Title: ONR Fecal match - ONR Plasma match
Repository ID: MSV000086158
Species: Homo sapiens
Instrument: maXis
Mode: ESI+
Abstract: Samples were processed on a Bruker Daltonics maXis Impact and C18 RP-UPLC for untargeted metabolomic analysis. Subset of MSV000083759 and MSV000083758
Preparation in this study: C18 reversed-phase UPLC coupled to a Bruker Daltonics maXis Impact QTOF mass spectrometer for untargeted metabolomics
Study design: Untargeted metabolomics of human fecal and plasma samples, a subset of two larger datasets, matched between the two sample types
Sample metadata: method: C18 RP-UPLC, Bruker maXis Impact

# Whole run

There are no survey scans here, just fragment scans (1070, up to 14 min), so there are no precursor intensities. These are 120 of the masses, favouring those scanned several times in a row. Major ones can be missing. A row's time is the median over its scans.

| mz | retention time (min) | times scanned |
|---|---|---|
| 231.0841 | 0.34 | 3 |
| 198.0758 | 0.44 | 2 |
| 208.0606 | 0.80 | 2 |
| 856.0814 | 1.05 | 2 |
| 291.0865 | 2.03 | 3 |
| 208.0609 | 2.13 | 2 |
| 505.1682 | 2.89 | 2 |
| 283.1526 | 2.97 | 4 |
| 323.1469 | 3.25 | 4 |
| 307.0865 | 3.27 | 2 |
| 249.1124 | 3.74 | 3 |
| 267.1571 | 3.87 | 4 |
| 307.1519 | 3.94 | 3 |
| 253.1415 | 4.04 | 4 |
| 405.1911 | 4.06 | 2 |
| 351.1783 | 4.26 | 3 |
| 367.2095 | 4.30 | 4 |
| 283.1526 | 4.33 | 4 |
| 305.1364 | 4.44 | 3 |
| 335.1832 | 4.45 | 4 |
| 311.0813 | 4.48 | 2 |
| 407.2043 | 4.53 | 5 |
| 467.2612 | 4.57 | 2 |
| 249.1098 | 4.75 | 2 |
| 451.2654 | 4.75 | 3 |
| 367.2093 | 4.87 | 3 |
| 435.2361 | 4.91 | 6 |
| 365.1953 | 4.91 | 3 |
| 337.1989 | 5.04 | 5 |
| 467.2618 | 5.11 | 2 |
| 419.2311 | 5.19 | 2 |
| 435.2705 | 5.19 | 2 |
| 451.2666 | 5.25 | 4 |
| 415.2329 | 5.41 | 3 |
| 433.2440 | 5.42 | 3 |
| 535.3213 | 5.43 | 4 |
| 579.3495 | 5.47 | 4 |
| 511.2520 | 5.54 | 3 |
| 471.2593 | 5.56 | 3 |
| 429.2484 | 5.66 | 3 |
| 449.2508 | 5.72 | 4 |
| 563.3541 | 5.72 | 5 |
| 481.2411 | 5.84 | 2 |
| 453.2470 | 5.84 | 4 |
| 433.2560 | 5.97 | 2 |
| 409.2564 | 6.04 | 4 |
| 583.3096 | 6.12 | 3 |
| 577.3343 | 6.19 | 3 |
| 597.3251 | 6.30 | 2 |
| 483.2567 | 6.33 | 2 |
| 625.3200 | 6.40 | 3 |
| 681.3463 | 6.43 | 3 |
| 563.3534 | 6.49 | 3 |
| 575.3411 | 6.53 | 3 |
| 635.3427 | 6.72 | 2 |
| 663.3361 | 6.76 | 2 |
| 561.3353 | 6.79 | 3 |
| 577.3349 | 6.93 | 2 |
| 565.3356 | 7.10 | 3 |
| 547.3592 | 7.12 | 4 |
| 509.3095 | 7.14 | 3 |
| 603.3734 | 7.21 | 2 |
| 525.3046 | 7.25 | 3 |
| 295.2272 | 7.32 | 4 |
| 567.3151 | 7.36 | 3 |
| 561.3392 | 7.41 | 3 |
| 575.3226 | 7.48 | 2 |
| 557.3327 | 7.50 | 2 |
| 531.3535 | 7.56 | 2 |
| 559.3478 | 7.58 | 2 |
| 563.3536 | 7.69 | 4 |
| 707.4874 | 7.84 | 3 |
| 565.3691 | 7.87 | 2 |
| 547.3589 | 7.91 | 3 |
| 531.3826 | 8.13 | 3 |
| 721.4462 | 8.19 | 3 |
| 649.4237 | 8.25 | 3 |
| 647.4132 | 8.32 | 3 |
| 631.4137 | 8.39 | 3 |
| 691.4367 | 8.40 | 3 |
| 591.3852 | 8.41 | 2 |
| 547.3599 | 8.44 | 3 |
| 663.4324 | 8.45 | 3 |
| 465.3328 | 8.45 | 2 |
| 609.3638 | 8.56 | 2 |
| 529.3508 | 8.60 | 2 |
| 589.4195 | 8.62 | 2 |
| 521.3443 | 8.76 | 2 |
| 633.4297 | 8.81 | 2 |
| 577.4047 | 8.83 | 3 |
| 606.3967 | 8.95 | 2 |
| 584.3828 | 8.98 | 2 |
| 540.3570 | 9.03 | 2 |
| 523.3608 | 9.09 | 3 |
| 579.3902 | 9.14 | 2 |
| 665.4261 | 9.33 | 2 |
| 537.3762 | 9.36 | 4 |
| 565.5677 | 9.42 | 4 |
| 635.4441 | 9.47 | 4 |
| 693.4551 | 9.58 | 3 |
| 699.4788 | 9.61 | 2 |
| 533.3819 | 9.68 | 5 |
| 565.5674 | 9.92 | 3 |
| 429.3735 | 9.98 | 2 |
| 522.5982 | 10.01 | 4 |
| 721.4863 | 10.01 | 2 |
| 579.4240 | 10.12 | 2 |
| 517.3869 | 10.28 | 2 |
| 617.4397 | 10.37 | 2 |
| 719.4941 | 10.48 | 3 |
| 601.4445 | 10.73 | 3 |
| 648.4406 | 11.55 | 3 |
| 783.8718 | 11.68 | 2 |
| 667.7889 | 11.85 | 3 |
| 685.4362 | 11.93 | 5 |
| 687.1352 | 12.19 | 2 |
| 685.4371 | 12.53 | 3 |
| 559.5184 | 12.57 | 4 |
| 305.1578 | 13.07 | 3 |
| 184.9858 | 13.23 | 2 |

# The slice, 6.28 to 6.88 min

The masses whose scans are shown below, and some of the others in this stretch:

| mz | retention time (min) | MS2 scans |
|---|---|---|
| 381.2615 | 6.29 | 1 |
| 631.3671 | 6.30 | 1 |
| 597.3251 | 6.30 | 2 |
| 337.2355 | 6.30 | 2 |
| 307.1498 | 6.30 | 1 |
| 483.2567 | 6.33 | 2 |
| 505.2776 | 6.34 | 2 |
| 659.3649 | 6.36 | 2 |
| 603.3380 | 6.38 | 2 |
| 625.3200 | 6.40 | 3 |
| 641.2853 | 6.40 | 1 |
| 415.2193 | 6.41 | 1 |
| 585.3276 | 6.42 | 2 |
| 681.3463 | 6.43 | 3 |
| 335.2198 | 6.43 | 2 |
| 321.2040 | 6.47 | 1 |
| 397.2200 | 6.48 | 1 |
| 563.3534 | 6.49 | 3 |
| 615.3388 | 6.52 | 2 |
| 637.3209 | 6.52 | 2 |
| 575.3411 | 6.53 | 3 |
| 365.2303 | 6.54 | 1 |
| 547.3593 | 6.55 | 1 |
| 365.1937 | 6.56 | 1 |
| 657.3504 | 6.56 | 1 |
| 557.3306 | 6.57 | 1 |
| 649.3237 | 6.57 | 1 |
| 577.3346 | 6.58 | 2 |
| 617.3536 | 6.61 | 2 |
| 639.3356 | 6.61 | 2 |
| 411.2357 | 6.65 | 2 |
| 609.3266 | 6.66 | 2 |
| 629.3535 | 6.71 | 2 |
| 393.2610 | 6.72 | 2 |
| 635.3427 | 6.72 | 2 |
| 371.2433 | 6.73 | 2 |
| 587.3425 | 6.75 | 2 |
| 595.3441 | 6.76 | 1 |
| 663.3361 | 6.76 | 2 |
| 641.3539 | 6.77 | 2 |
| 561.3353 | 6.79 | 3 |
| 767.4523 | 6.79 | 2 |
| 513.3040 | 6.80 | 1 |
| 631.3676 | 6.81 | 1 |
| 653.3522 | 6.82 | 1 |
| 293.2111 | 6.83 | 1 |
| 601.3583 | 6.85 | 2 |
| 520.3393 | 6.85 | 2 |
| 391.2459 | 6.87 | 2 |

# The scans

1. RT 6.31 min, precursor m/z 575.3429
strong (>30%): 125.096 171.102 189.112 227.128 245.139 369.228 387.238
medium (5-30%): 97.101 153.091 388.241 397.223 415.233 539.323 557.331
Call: Best ion formula, uncertain: C29H51O11+.
Annotated peaks: 539.323 C29H47O9+ loss of 2 H2O; 415.233 C21H35O8+; 397.223 C21H33O7+; 387.238 C20H35O7+; 369.228 C20H33O6+; 245.139 C12H21O5+; 227.128 C12H19O4+; 189.112 C9H17O4+; 171.102 C9H15O3+; 153.091 C9H13O2+; 97.101 C7H13+

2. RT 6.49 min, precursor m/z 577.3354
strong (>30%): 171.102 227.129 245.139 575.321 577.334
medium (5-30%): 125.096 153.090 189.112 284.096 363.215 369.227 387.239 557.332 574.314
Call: Low-mass fragments fit 171.102 C9H15O3+. Formula: undetermined. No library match.

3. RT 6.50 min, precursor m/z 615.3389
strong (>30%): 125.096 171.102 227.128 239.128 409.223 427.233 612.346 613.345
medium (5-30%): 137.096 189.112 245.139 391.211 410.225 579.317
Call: Mass differences fit 2 H2O to 579.317. Low-mass fragments fit 171.102 C9H15O3+. Formula: undetermined. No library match.

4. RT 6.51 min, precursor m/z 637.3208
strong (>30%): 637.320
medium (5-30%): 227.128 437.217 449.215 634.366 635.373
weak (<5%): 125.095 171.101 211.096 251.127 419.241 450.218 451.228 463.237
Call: Formula: undetermined. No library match.

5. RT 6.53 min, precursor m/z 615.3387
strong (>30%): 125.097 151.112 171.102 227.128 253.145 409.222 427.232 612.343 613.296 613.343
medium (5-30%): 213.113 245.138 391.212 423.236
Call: Low-mass fragments fit 151.112 C10H15O+. Formula: undetermined. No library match.

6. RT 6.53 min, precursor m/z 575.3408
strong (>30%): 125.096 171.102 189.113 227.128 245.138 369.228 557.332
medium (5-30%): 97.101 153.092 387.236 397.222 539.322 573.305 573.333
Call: Best ion formula, uncertain: C29H51O11+.
Annotated peaks: 557.332 C29H49O10+ loss of H2O; 539.322 C29H47O9+ loss of 2 H2O; 397.222 C21H33O7+; 369.228 C20H33O6+; 245.138 C12H21O5+; 227.128 C12H19O4+; 189.113 C9H17O4+; 171.102 C9H15O3+; 153.092 C9H13O2+; 97.101 C7H13+

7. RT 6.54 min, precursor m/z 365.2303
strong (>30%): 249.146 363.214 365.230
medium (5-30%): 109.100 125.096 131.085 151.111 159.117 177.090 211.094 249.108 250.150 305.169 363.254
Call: Low-mass fragments fit 159.117 C12H15+, 131.085 C10H11+. Formula: undetermined. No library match.

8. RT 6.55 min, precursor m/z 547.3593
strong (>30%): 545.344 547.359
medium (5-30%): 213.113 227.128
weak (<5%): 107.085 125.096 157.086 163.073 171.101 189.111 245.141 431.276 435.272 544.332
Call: Low-mass fragments fit 157.086 C8H13O3+, 107.085 C8H11+. Formula: undetermined. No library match.

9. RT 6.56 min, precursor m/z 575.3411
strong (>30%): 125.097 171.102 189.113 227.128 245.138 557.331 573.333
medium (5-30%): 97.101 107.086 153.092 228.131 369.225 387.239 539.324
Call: Best ion formula, uncertain: C29H51O11+.
Annotated peaks: 539.324 C29H47O9+ loss of 2 H2O; 387.239 C20H35O7+; 245.138 C12H21O5+; 227.128 C12H19O4+; 189.113 C9H17O4+; 171.102 C9H15O3+; 153.092 C9H13O2+; 107.086 C8H11+; 97.101 C7H13+

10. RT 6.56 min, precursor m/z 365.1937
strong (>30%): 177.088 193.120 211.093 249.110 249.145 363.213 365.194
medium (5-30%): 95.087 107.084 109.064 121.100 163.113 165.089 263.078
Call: Best ion formula, uncertain: C18H30NaO6+.

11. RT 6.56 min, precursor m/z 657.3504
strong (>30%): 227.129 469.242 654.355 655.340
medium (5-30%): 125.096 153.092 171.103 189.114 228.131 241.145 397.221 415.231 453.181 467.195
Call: Formula: undetermined. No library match.

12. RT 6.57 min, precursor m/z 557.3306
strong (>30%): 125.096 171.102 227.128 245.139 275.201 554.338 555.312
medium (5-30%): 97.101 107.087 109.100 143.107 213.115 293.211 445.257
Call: Best ion formula, uncertain: C29H49O10+. Another ion of the same compound would help confirm this.
Annotated peaks: 293.211 C18H29O3+; 275.201 C18H27O2+; 245.139 C12H21O5+; 227.128 C12H19O4+; 171.102 C9H15O3+; 143.107 C8H15O2+; 107.087 C8H11+; 97.101 C7H13+

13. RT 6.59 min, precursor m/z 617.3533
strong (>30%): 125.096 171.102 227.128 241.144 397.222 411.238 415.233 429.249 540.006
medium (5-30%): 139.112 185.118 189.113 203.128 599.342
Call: Best ion formula, uncertain: C31H53O12+.
Annotated peaks: 429.249 C22H37O8+; 415.233 C21H35O8+; 411.238 C22H35O7+; 397.222 C21H33O7+; 241.144 C13H21O4+; 227.128 C12H19O4+; 203.128 C10H19O4+; 189.113 C9H17O4+; 185.118 C10H17O3+; 171.102 C9H15O3+; 139.112 C9H15O+

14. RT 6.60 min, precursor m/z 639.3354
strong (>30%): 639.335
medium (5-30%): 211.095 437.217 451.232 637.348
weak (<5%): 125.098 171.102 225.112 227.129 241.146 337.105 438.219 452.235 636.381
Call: Best ion formula, uncertain: C31H52NaO12+.
Annotated peaks: 639.335 C31H52NaO12+ (precursor); 451.232 C22H36NaO8+; 227.129 C12H19O4+; 211.095 C9H16NaO4+; 171.102 C9H15O3+

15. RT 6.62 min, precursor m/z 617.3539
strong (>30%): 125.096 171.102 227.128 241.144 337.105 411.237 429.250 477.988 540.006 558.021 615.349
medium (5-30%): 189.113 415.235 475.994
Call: Best ion formula, uncertain: C31H53O12+.
Annotated peaks: 429.250 C22H37O8+; 411.237 C22H35O7+; 241.144 C13H21O4+; 227.128 C12H19O4+; 189.113 C9H17O4+; 171.102 C9H15O3+

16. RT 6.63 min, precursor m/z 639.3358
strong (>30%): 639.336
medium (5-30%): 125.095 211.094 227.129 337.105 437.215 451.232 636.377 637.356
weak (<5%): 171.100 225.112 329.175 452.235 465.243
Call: Best ion formula, uncertain: C31H52NaO12+. This scan alone may not settle the call.
Annotated peaks: 639.336 C31H52NaO12+ (precursor); 451.232 C22H36NaO8+; 437.215 C21H34NaO8+; 329.175 C20H25O4+; 227.129 C12H19O4+; 225.112 C12H17O4+; 211.094 C9H16NaO4+; 171.100 C7H16NaO3+

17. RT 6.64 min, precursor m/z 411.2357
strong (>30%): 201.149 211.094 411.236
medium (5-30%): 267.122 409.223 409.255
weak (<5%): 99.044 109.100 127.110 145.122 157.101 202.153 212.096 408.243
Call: Best ion formula, uncertain: C20H36NaO7+.
Annotated peaks: 411.236 C20H36NaO7+ (precursor); 267.122 C12H20NaO5+; 211.094 C9H16NaO4+; 201.149 C11H21O3+; 157.101 C12H13+; 145.122 C8H17O2+; 99.044 C5H7O2+

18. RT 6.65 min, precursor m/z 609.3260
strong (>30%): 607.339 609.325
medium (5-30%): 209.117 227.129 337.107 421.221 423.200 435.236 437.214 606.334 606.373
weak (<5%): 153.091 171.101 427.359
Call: Low-mass fragments fit 153.091 C9H13O2+. Formula: undetermined. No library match.

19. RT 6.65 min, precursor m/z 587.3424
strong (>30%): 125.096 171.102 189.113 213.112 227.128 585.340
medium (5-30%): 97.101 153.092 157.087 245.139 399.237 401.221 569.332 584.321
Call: Best ion formula, uncertain: C30H51O11+. The call may need more than this one scan.
Annotated peaks: 569.332 C30H49O10+ loss of H2O; 399.237 C21H35O7+; 245.139 C12H21O5+; 227.128 C12H19O4+; 213.112 C11H17O4+; 189.113 C9H17O4+; 171.102 C9H15O3+; 157.087 C8H13O3+; 153.092 C9H13O2+; 97.101 C7H13+

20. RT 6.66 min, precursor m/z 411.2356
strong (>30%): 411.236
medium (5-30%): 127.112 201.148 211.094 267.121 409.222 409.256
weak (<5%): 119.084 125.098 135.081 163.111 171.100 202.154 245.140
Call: Best ion formula, uncertain: C20H36NaO7+.
Annotated peaks: 411.236 C20H36NaO7+ (precursor); 267.121 C12H20NaO5+; 211.094 C9H16NaO4+; 201.148 C11H21O3+; 171.100 C7H16NaO3+; 163.111 C11H15O+; 135.081 C9H11O+; 127.112 C8H15O+

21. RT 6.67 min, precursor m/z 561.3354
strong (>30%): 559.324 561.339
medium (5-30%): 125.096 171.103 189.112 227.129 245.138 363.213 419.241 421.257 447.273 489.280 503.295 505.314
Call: Formula: undetermined. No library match.

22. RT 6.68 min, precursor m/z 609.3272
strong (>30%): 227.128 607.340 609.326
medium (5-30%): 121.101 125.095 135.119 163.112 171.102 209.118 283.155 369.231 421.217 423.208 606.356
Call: Low-mass fragments fit 171.102 C9H15O3+, 163.112 C11H15O+. Formula: undetermined. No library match.

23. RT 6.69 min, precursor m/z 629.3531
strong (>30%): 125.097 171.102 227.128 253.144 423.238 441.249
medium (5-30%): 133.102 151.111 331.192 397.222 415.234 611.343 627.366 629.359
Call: Mass differences fit H2O to 611.343. Low-mass fragments fit 171.102 C9H15O3+, 133.102 C10H13+. Formula: undetermined. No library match.

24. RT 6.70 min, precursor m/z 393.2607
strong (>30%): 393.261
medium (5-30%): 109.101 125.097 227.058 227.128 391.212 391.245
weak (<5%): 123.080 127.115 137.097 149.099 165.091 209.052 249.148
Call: Low-mass fragments fit 165.091 C10H13O2+, 123.080 C8H11O+, 109.101 C8H13+. Formula: undetermined. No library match.

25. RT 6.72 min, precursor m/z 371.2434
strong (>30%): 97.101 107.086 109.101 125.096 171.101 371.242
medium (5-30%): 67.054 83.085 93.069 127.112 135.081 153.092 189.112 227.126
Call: C20H35O6+; most likely C20H34O6 as [M+H]+. No structure assigned. This scan alone may not settle the call.
Annotated peaks: 371.242 C20H35O6+ (precursor); 189.112 C9H17O4+; 153.092 C9H13O2+; 135.081 C9H11O+; 127.112 C8H15O+; 109.101 C8H13+; 107.086 C8H11+; 97.101 C7H13+; 93.069 C7H9+; 83.085 C6H11+; 67.054 C5H7+

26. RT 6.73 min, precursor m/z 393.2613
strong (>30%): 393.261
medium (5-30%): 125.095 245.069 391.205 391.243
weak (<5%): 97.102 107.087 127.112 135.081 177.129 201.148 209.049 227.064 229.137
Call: Low-mass fragments fit 135.081 C9H11O+, 127.112 C8H15O+. Formula: undetermined. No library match.

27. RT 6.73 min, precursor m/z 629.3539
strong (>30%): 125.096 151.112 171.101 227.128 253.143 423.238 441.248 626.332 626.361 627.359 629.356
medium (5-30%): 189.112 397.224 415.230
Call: Low-mass fragments fit 151.112 C10H15O+. Formula: undetermined. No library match.

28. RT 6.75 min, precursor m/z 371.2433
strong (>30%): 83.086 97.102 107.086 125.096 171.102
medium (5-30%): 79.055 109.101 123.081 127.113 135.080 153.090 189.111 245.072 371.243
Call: C20H35O6+; most likely C20H34O6 as [M+H]+. No structure assigned. This scan alone may not settle the call.
Annotated peaks: 371.243 C20H35O6+ (precursor); 171.102 C9H15O3+; 135.080 C9H11O+; 127.113 C8H15O+; 123.081 C8H11O+; 109.101 C8H13+; 107.086 C8H11+; 97.102 C7H13+; 83.086 C6H11+; 79.055 C6H7+

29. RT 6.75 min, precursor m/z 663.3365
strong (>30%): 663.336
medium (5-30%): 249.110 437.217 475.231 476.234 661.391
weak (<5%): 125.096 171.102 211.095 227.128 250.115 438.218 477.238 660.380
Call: Low-mass fragments fit 171.102 C9H15O3+. Formula: undetermined. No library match.

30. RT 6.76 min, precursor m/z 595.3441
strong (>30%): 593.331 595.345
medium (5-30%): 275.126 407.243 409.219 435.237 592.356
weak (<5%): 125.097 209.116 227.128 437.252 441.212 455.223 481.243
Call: Formula: undetermined. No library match.

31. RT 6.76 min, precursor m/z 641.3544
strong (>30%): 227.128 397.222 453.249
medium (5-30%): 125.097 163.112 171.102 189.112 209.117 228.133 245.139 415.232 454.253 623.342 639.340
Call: Low-mass fragments fit 171.102 C9H15O3+, 163.112 C11H15O+. Formula: undetermined. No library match.

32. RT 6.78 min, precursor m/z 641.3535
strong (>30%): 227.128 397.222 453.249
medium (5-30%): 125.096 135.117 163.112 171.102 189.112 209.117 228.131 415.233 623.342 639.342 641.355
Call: Mass differences fit H2O to 623.342. Low-mass fragments fit 171.102 C9H15O3+, 163.112 C11H15O+. Formula: undetermined. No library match.

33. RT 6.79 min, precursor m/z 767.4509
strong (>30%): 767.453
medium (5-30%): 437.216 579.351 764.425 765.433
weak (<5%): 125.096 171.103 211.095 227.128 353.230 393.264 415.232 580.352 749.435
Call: Formula: undetermined. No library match.

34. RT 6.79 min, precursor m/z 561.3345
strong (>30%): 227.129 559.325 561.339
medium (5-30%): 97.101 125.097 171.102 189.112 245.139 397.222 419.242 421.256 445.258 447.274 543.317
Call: Low-mass fragments fit 171.102 C9H15O3+. Formula: undetermined. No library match.

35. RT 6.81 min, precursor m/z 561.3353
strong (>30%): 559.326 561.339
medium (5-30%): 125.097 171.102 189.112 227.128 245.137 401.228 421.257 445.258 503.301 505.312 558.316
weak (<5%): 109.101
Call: Low-mass fragments fit 171.102 C9H15O3+, 109.101 C8H13+. Formula: undetermined. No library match.

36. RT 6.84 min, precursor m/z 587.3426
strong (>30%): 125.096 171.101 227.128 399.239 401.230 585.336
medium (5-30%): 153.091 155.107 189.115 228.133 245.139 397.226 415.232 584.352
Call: Best ion formula, uncertain: C30H51O11+.
Annotated peaks: 415.232 C21H35O8+; 399.239 C21H35O7+; 245.139 C12H21O5+; 227.128 C12H19O4+; 171.101 C9H15O3+; 155.107 C9H15O2+; 153.091 C9H13O2+

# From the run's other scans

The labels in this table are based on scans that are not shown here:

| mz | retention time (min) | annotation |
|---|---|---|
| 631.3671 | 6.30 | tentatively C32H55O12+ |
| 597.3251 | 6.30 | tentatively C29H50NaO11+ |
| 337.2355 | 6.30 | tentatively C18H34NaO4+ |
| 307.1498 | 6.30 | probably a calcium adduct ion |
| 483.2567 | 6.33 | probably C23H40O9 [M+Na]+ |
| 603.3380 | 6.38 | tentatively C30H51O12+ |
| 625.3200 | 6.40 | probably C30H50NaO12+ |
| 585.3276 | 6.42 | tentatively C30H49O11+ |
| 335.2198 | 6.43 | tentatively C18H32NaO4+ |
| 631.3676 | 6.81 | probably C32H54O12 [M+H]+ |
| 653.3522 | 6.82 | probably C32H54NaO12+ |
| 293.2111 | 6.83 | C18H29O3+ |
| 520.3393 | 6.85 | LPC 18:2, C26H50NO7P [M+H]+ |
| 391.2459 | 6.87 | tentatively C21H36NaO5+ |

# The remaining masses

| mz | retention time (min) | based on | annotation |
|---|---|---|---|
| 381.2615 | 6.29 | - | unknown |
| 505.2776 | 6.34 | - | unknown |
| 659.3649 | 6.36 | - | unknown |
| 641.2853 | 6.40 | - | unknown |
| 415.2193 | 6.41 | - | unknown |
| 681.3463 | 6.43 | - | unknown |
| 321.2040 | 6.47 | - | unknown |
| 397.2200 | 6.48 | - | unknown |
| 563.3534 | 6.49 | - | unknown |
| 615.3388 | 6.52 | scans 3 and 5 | unknown |
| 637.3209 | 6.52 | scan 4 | unknown |
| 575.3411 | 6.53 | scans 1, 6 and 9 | tentatively C29H51O11+ |
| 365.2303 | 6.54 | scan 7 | unknown |
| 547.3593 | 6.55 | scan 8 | unknown |
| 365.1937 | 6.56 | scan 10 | tentatively C18H30NaO6+ |
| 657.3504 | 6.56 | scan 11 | unknown |
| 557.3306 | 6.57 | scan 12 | tentatively C29H49O10+ |
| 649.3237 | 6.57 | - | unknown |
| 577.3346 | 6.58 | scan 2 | unknown |
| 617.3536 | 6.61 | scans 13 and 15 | tentatively C31H53O12+ |
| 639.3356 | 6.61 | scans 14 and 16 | tentatively C31H52NaO12+ |
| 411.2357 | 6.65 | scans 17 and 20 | tentatively C20H36NaO7+ |
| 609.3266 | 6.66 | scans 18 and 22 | unknown |
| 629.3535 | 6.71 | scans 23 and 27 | unknown |
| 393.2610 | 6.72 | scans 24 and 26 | unknown |
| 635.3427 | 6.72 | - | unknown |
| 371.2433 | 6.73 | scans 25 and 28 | probably C20H34O6 [M+H]+ |
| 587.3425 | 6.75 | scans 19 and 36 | tentatively C30H51O11+ |
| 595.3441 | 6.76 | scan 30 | unknown |
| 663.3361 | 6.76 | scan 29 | unknown |
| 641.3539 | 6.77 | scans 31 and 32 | unknown |
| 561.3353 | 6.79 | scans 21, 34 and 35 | unknown |
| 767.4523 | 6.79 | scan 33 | unknown |
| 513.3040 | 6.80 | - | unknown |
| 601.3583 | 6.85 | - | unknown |